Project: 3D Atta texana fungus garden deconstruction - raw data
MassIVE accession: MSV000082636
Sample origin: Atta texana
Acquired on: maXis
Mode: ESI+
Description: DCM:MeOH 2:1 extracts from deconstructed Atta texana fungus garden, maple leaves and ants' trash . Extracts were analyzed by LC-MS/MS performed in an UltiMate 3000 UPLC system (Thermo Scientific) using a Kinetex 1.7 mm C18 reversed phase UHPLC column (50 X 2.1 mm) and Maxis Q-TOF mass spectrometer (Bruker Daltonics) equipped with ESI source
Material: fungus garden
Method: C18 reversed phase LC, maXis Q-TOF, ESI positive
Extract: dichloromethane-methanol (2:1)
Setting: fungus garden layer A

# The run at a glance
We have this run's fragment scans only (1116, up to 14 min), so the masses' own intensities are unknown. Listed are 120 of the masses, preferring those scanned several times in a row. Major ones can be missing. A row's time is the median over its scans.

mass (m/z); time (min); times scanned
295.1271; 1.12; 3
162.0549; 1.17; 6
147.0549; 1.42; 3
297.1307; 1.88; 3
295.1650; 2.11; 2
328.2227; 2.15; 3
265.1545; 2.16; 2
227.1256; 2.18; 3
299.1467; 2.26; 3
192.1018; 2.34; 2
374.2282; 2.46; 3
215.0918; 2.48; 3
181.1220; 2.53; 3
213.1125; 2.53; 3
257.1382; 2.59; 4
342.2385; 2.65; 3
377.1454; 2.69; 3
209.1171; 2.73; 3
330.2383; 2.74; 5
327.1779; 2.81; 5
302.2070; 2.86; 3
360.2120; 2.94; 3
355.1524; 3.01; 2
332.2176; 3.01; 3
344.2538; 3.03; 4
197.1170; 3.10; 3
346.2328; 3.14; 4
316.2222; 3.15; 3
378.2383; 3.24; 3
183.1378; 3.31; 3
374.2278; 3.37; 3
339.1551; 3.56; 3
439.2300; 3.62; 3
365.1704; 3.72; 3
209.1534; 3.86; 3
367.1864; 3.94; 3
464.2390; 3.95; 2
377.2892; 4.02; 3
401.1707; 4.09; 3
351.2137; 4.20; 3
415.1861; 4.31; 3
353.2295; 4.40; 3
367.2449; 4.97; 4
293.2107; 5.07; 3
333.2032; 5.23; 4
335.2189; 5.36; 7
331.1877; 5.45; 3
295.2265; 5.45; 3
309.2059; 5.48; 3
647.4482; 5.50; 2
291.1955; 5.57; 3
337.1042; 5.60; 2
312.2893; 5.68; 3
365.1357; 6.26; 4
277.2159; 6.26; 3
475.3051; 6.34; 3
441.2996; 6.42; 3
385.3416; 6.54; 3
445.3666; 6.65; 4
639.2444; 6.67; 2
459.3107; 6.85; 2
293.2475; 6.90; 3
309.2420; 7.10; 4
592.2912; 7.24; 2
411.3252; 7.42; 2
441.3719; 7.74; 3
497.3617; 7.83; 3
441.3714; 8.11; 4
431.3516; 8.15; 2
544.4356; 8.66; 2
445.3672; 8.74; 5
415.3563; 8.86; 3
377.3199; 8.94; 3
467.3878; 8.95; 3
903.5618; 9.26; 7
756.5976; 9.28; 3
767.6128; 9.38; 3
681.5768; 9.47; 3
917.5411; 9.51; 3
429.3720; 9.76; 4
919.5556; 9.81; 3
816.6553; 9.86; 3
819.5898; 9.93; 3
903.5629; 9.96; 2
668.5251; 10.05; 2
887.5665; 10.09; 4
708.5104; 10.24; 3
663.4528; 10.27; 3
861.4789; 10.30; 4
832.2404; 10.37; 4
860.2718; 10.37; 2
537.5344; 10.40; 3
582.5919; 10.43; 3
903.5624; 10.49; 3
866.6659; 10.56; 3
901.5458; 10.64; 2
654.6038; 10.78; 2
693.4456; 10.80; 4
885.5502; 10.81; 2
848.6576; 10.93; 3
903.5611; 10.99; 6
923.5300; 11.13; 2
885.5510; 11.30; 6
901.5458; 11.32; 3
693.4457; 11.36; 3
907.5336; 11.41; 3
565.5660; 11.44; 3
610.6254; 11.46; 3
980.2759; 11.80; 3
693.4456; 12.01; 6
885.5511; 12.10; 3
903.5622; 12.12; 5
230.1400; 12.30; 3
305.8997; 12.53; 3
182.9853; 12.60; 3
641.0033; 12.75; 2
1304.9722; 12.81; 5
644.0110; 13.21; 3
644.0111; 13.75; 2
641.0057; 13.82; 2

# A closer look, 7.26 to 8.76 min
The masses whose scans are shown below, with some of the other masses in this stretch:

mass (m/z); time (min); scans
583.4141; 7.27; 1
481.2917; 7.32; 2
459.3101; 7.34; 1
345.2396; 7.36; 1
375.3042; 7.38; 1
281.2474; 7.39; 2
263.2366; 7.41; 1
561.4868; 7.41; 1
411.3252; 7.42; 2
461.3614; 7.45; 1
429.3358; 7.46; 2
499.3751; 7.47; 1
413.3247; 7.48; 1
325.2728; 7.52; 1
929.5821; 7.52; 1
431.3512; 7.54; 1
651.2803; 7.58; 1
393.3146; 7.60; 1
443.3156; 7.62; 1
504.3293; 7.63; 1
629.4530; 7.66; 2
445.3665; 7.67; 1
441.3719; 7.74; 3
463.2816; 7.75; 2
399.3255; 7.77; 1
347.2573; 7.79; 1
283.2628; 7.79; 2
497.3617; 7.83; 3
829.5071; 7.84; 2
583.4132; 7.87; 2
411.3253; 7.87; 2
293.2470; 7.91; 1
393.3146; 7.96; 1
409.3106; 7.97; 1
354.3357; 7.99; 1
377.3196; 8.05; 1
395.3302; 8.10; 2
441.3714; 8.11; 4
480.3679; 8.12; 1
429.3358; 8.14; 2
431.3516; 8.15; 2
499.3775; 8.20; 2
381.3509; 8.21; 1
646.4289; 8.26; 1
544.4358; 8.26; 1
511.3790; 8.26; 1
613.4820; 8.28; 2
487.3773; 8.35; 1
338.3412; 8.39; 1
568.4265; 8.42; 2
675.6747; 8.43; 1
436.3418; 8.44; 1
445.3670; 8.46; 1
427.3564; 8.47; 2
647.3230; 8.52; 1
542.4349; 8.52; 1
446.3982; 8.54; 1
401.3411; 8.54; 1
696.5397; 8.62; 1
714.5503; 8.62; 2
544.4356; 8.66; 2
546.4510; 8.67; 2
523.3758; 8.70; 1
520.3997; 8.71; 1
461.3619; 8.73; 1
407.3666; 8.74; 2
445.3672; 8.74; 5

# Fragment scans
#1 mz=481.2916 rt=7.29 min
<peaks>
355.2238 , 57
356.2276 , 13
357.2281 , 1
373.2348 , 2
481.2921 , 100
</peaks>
Ion C28H42NaO5+, likely [M+Na]+ of C28H42O5; structure open.
Fragment ions:
  481.2921 = C28H42NaO5+ precursor
  355.2238 = C21H32NaO3+ (loss of C7H10O2)

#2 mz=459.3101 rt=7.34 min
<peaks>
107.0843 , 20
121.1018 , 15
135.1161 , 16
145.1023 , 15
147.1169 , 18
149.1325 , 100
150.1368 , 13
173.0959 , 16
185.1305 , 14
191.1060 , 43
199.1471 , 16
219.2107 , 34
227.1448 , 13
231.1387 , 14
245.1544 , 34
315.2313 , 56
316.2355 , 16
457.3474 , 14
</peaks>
Elutes with scan 1, and together they fit one molecule, C28H42O5, as [M+Na]+ there and [M+H]+ here. The ion is then C28H43O5+.
Ranked candidates for C28H42O5 [M+H]+:
  0.19 Chaxine B, CC(C)C(C)C=CC(C)C1CCC2C(=CC(=O)OC3(C)CCC(O)CC3=O)C(=O)CCC21C
  0.81 not listed
Fragment ions:
  315.2313 = C21H31O2+ (loss of C7H12O3)
  245.1544 = C16H21O2+
  231.1387 = C15H19O2+
  219.2107 = C16H27+
  199.1471 = C15H19+
  191.1060 = C12H15O2+
  173.0959 = C12H13O+
  149.1325 = C11H17+
  147.1169 = C11H15+
  135.1161 = C10H15+

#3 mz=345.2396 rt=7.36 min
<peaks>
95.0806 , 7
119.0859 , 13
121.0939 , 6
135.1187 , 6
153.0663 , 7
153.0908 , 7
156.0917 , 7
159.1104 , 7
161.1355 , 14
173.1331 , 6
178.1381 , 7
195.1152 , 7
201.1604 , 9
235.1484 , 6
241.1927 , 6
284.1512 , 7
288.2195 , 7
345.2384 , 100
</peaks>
Best ion formula, uncertain: C20H34NaO3+. This scan alone may not settle the call.

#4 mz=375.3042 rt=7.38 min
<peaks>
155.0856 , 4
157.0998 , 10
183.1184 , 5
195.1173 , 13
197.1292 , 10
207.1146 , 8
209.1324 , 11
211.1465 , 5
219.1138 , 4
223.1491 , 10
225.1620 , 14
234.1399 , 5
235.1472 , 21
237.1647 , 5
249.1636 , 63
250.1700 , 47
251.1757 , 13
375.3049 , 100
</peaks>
Best ion formula, uncertain: C28H39+. This scan alone may not settle the call.

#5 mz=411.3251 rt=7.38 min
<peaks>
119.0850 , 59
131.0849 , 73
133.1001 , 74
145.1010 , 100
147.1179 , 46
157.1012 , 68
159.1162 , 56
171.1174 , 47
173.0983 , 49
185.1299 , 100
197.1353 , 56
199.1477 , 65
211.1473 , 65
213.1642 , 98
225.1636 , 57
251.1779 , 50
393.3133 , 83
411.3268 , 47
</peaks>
Composition C28H43O2+; not identified further. Likely class: Steroids and steroid derivatives.
Fragment ions:
  411.3268 = C28H43O2+ precursor
  393.3133 = C28H41O+ (loss of H2O)
  251.1779 = C19H23+ (loss of C9H20O2)
  225.1636 = C17H21+ (loss of C11H22O2)
  213.1642 = C16H21+ (loss of C12H22O2)
  211.1473 = C16H19+
  199.1477 = C15H19+
  171.1174 = C13H15+
  159.1162 = C12H15+
  157.1012 = C12H13+
  131.0849 = C10H11+
  119.0850 = C9H11+

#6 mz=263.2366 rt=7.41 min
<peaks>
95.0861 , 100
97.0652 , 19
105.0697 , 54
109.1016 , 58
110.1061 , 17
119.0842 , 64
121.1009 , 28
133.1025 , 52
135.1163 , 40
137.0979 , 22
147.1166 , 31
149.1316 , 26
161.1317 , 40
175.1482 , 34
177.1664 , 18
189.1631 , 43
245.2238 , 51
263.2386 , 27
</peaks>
Composition C18H31O+; not identified further. Likely class: Fatty Acyls.
Fragment ions:
  263.2386 = C18H31O+ precursor
  189.1631 = C14H21+ (loss of C4H10O)
  175.1482 = C13H19+ (loss of C5H12O)
  161.1317 = C12H17+ (loss of C6H14O)
  149.1316 = C11H17+ (loss of C7H14O)
  147.1166 = C11H15+ (loss of C7H16O)
  135.1163 = C10H15+ (loss of C8H16O)
  109.1016 = C8H13+ (loss of C10H18O)
  105.0697 = C8H9+ (loss of C10H22O)
  97.0652 = C6H9O+ (loss of C12H22)
  95.0861 = C7H11+ (loss of C11H20O)

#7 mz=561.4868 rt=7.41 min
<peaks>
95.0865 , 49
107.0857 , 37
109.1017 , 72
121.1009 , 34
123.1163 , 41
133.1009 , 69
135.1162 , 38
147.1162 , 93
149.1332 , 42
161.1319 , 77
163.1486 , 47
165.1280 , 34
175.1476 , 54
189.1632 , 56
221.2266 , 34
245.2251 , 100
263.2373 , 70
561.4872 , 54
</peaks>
Composition C36H65O4+; not identified further. Likely class: Fatty Acyls.
Fragment ions:
  561.4872 = C36H65O4+ precursor
  263.2373 = C18H31O+
  245.2251 = C18H29+
  221.2266 = C16H29+
  189.1632 = C14H21+
  175.1476 = C13H19+
  165.1280 = C11H17O+
  163.1486 = C12H19+
  161.1319 = C12H17+
  149.1332 = C11H17+
  147.1162 = C11H15+
  135.1162 = C10H15+
  123.1163 = C9H15+
  109.1017 = C8H13+
  107.0857 = C8H11+

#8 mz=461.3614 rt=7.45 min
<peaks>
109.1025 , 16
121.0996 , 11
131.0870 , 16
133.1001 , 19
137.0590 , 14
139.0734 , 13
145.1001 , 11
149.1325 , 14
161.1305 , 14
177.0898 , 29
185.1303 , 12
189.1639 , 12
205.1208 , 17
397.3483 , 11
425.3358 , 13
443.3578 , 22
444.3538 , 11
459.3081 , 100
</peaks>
Best ion formula, uncertain: C29H49O4+.

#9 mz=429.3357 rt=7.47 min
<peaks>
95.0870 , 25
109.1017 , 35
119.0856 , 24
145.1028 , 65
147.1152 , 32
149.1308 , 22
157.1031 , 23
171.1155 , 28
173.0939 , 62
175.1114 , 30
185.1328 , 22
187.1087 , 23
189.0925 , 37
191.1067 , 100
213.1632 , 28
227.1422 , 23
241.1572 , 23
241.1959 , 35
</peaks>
Composition C28H45O3+; not identified further.

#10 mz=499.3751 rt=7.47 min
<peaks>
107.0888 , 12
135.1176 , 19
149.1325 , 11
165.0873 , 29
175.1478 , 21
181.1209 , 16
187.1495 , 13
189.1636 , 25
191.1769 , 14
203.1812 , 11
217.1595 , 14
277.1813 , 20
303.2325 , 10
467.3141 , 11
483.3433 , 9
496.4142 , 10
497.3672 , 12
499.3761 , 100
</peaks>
Best ion formula, uncertain: C32H51O4+.

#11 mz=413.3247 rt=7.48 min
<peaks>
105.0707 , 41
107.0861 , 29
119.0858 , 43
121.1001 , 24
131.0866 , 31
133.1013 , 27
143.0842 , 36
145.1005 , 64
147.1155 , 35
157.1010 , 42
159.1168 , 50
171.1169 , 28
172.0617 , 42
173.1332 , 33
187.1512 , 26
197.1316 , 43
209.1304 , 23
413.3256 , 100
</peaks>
Fragments with one fitting formula: 173.1332 C13H17+, 171.1169 C13H15+, 159.1168 C12H15+, 157.1010 C12H13+, 119.0858 C9H11+, 107.0861 C8H11+.

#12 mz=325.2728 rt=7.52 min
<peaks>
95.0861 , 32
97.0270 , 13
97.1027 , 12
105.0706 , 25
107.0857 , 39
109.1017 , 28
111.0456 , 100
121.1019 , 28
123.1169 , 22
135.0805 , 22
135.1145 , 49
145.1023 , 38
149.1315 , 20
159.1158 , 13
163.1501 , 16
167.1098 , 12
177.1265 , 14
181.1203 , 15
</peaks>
Best ion formula, uncertain: C20H37O3+.

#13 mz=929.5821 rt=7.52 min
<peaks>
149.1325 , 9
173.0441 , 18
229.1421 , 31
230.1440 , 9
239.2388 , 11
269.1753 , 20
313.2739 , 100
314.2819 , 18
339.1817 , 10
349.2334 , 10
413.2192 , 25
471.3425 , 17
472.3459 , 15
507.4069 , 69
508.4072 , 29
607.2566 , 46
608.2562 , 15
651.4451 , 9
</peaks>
Fragments with one fitting formula: 149.1325 C11H17+.

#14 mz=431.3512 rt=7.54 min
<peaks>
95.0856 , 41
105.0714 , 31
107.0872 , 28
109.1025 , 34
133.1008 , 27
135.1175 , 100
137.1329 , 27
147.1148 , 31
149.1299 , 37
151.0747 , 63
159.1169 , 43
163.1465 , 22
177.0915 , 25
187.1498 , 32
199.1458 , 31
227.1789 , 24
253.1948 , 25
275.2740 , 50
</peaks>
Composition C28H47O3+; not identified further.

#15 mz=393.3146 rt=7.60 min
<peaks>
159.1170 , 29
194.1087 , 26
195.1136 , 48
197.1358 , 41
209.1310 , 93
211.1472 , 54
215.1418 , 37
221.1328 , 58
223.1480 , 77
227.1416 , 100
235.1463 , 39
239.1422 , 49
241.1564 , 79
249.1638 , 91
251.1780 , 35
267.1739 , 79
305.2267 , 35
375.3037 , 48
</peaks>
Best ion formula, uncertain: C28H41O+.

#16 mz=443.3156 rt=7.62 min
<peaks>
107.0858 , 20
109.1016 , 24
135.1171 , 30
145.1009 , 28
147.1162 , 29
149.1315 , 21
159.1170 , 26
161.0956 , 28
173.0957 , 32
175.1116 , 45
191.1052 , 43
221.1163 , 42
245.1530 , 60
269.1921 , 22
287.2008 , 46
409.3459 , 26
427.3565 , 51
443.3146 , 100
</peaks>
Composition C28H43O4+; not identified further. This scan alone may not settle the call.
Fragment ions:
  443.3146 = C28H43O4+ precursor
  287.2008 = C19H27O2+ (loss of C9H16O2)
  245.1530 = C16H21O2+ (loss of C12H22O2)
  221.1163 = C13H17O3+
  175.1116 = C12H15O+
  173.0957 = C12H13O+
  161.0956 = C11H13O+
  159.1170 = C12H15+
  149.1315 = C11H17+
  147.1162 = C11H15+
  135.1171 = C10H15+
  109.1016 = C8H13+
  107.0858 = C8H11+

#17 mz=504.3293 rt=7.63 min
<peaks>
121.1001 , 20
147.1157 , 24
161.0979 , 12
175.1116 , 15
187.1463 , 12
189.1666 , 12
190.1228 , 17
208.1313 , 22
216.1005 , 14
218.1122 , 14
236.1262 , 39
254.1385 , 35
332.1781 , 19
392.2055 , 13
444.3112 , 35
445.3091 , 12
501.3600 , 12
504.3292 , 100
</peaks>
Best ion formula, uncertain: C27H47NNaO6+. This scan alone may not settle the call.

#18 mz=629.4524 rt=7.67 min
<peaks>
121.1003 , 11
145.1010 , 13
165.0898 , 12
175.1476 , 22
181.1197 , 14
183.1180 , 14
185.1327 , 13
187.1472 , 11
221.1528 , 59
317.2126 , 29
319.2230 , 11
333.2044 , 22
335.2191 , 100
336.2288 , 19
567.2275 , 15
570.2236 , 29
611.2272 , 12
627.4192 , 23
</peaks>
Best ion formula, uncertain: C42H61O4+. This scan alone may not settle the call.

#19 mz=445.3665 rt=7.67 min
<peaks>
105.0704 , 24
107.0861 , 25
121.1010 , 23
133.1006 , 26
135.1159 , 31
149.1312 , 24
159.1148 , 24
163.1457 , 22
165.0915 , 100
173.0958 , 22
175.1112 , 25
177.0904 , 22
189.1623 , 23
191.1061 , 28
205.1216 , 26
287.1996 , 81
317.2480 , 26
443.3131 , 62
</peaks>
Best ion formula, uncertain: C29H49O3+.
Fragment ions:
  317.2480 = C21H33O2+ (loss of C8H16O)
  287.1996 = C19H27O2+ (loss of C10H22O)
  205.1216 = C13H17O2+
  191.1061 = C12H15O2+
  177.0904 = C11H13O2+
  175.1112 = C12H15O+
  173.0958 = C12H13O+
  165.0915 = C10H13O2+
  135.1159 = C10H15+
  107.0861 = C8H11+
  105.0704 = C8H9+

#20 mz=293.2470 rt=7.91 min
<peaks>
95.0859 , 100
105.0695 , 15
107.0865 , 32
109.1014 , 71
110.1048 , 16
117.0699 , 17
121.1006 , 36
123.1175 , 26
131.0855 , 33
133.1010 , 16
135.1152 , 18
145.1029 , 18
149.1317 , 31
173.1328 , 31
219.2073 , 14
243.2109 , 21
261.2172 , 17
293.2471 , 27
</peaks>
Composition C19H33O2+; not identified further.
Fragment ions:
  293.2471 = C19H33O2+ precursor
  243.2109 = C18H27+
  149.1317 = C11H17+ (loss of C8H16O2)
  131.0855 = C10H11+
  123.1175 = C9H15+ (loss of C10H18O2)
  117.0699 = C9H9+
  109.1014 = C8H13+ (loss of C11H20O2)
  105.0695 = C8H9+ (loss of C11H24O2)
  95.0859 = C7H11+ (loss of C12H22O2)

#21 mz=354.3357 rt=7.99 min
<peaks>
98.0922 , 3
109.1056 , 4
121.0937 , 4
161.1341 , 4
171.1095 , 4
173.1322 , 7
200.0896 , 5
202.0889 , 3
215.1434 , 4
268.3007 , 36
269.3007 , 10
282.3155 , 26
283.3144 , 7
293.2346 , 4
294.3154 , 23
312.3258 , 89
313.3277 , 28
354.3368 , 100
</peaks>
Composition C22H44NO2+; not identified further.
Fragment ions:
  354.3368 = C22H44NO2+ precursor
  312.3258 = C20H42NO+ (loss of C2H2O)
  294.3154 = C20H40N+ (loss of C2H4O2)
  282.3155 = C19H40N+ (loss of C3H4O2)
  268.3007 = C18H38N+ (loss of C4H6O2)
  173.1322 = C13H17+

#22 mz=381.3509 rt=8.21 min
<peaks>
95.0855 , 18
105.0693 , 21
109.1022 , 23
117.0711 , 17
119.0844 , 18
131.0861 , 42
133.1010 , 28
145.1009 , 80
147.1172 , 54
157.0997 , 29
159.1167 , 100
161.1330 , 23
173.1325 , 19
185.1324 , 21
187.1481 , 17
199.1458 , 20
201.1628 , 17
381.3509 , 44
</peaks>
Composition C28H45+; not identified further. Likely class: Steroids and steroid derivatives.
Fragment ions:
  381.3509 = C28H45+ precursor
  201.1628 = C15H21+ (loss of C13H24)
  187.1481 = C14H19+ (loss of C14H26)
  185.1324 = C14H17+ (loss of C14H28)
  173.1325 = C13H17+
  161.1330 = C12H17+
  159.1167 = C12H15+
  147.1172 = C11H15+
  131.0861 = C10H11+
  119.0844 = C9H11+
  105.0693 = C8H9+
  95.0855 = C7H11+

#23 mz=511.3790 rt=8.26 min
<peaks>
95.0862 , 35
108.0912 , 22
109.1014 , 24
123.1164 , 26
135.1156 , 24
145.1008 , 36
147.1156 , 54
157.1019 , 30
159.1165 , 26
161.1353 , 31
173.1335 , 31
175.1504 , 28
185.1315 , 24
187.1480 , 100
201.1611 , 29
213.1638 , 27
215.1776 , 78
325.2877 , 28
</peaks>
Best ion formula, uncertain: C33H51O4+.

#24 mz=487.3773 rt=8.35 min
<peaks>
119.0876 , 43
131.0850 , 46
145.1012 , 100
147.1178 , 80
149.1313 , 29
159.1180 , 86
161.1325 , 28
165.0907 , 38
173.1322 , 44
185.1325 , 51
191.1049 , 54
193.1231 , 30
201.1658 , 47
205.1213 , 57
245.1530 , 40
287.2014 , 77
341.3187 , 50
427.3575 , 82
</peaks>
Composition C31H51O4+; not identified further.
Fragment ions:
  427.3575 = C29H47O2+ (loss of C2H4O2)
  341.3187 = C25H41+ (loss of C6H10O4)
  287.2014 = C19H27O2+
  245.1530 = C16H21O2+
  205.1213 = C13H17O2+
  193.1231 = C12H17O2+
  185.1325 = C14H17+
  173.1322 = C13H17+
  165.0907 = C10H13O2+
  161.1325 = C12H17+
  131.0850 = C10H11+

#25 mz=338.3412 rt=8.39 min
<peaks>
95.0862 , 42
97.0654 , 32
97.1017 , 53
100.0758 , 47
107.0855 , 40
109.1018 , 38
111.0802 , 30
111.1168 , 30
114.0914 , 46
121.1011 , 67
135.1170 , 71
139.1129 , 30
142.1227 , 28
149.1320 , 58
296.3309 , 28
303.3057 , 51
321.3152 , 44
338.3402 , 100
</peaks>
Composition C22H44NO+; not identified further. Likely class: Fatty Acyls.
Fragment ions:
  338.3402 = C22H44NO+ precursor
  321.3152 = C22H41O+ (loss of NH3)
  303.3057 = C22H39+ (loss of H2O + NH3)
  296.3309 = C20H42N+ (loss of C2H2O)
  149.1320 = C11H17+
  142.1227 = C8H16NO+ (loss of C14H28)
  135.1170 = C10H15+
  114.0914 = C6H12NO+
  111.1168 = C8H15+
  111.0802 = C7H11O+
  109.1018 = C8H13+
  107.0855 = C8H11+
  100.0758 = C5H10NO+
  97.1017 = C7H13+
  97.0654 = C6H9O+
  95.0862 = C7H11+

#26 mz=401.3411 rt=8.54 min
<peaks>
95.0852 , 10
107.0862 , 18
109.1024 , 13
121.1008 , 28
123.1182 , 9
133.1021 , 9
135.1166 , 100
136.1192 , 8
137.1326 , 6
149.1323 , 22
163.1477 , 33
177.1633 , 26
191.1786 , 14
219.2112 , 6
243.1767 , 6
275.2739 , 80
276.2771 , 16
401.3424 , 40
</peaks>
Composition C27H45O2+; not identified further.
Fragment ions:
  401.3424 = C27H45O2+ precursor
  275.2739 = C20H35+ (loss of C7H10O2)
  219.2112 = C16H27+ (loss of C11H18O2)
  191.1786 = C14H23+
  177.1633 = C13H21+
  163.1477 = C12H19+
  149.1323 = C11H17+
  137.1326 = C10H17+
  135.1166 = C10H15+
  107.0862 = C8H11+
  95.0852 = C7H11+

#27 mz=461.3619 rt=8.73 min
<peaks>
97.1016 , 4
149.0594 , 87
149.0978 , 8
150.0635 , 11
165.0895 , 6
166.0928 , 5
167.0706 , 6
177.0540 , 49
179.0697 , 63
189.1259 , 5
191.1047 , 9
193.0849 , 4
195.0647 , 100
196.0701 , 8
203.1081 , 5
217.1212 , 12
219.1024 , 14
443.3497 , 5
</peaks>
Composition C29H49O4+; not identified further. Likely class: Prenol lipids.
Fragment ions:
  443.3497 = C29H47O3+ (loss of H2O)
  219.1024 = C13H15O3+
  217.1212 = C14H17O2+
  195.0647 = C10H11O4+
  193.0849 = C11H13O3+
  179.0697 = C10H11O3+
  177.0540 = C10H9O3+
  167.0706 = C9H11O3+
  149.0594 = C9H9O2+
  97.1016 = C7H13+

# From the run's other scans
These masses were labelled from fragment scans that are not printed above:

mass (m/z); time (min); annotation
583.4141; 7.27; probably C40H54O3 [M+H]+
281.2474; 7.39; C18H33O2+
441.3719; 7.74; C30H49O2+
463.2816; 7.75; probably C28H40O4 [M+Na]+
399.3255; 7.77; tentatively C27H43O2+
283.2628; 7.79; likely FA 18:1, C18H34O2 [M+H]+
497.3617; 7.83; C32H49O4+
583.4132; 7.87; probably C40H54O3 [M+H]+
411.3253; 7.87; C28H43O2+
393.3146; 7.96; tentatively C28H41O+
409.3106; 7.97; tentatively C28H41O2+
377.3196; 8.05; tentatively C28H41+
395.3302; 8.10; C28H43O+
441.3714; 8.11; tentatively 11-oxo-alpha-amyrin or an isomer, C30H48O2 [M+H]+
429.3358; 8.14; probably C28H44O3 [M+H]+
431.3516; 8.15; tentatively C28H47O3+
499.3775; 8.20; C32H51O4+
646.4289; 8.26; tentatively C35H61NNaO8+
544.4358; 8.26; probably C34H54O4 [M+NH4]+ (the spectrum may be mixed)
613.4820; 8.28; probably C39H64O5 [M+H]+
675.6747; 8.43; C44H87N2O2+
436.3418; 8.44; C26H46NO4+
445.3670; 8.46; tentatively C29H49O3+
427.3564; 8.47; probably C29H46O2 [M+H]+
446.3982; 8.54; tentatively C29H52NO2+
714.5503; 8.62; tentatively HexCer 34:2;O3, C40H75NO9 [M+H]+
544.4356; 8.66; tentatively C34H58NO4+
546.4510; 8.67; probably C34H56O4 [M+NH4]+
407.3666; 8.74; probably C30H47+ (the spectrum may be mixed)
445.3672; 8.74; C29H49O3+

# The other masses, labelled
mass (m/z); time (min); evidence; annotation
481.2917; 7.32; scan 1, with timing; probably [M+Na]+ of the molecule that gives 459.3101 (C28H42O5)
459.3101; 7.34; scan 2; probably C28H42O5 [M+H]+
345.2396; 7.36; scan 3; tentatively C20H34NaO3+
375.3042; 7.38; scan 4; tentatively C28H39+
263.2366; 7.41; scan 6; C18H31O+
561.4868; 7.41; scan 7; C36H65O4+
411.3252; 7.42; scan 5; C28H43O2+
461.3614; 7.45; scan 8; tentatively C29H49O4+
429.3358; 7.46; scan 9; probably C28H45O3+
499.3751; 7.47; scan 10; tentatively C32H51O4+
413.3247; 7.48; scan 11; unlabelled
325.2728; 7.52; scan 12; tentatively C20H37O3+
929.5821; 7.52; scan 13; unlabelled
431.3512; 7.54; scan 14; probably C28H47O3+
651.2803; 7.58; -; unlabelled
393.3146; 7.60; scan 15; tentatively C28H41O+
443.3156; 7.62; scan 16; probably C28H43O4+
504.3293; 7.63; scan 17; tentatively C27H47NNaO6+
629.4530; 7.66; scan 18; tentatively C42H61O4+
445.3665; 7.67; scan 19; tentatively C29H49O3+
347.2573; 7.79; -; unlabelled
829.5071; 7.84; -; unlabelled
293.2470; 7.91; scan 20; C19H33O2+
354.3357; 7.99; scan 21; C22H44NO2+
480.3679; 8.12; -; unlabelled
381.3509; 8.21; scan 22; C28H45+
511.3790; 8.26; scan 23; tentatively C33H51O4+
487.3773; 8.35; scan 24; C31H51O4+
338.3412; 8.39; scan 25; C22H44NO+
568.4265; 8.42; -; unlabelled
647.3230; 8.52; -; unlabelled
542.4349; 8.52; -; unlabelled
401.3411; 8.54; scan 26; C27H45O2+
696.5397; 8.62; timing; probably [M+H-H2O]+ of the molecule that gives 714.5503 (tentatively HexCer 34:2;O3)
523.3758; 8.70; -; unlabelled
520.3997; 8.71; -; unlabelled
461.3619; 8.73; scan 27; C29H49O4+

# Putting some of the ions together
- At 7.34 min, 2 masses probably come from one molecule, C28H42O5: 459.3101 [M+H]+ and 481.2917 [M+Na]+.
- At 8.62 min, 2 masses probably come from one molecule, tentatively HexCer 34:2;O3 (C40H75NO9): 714.5503 [M+H]+ and 696.5397 [M+H-H2O]+.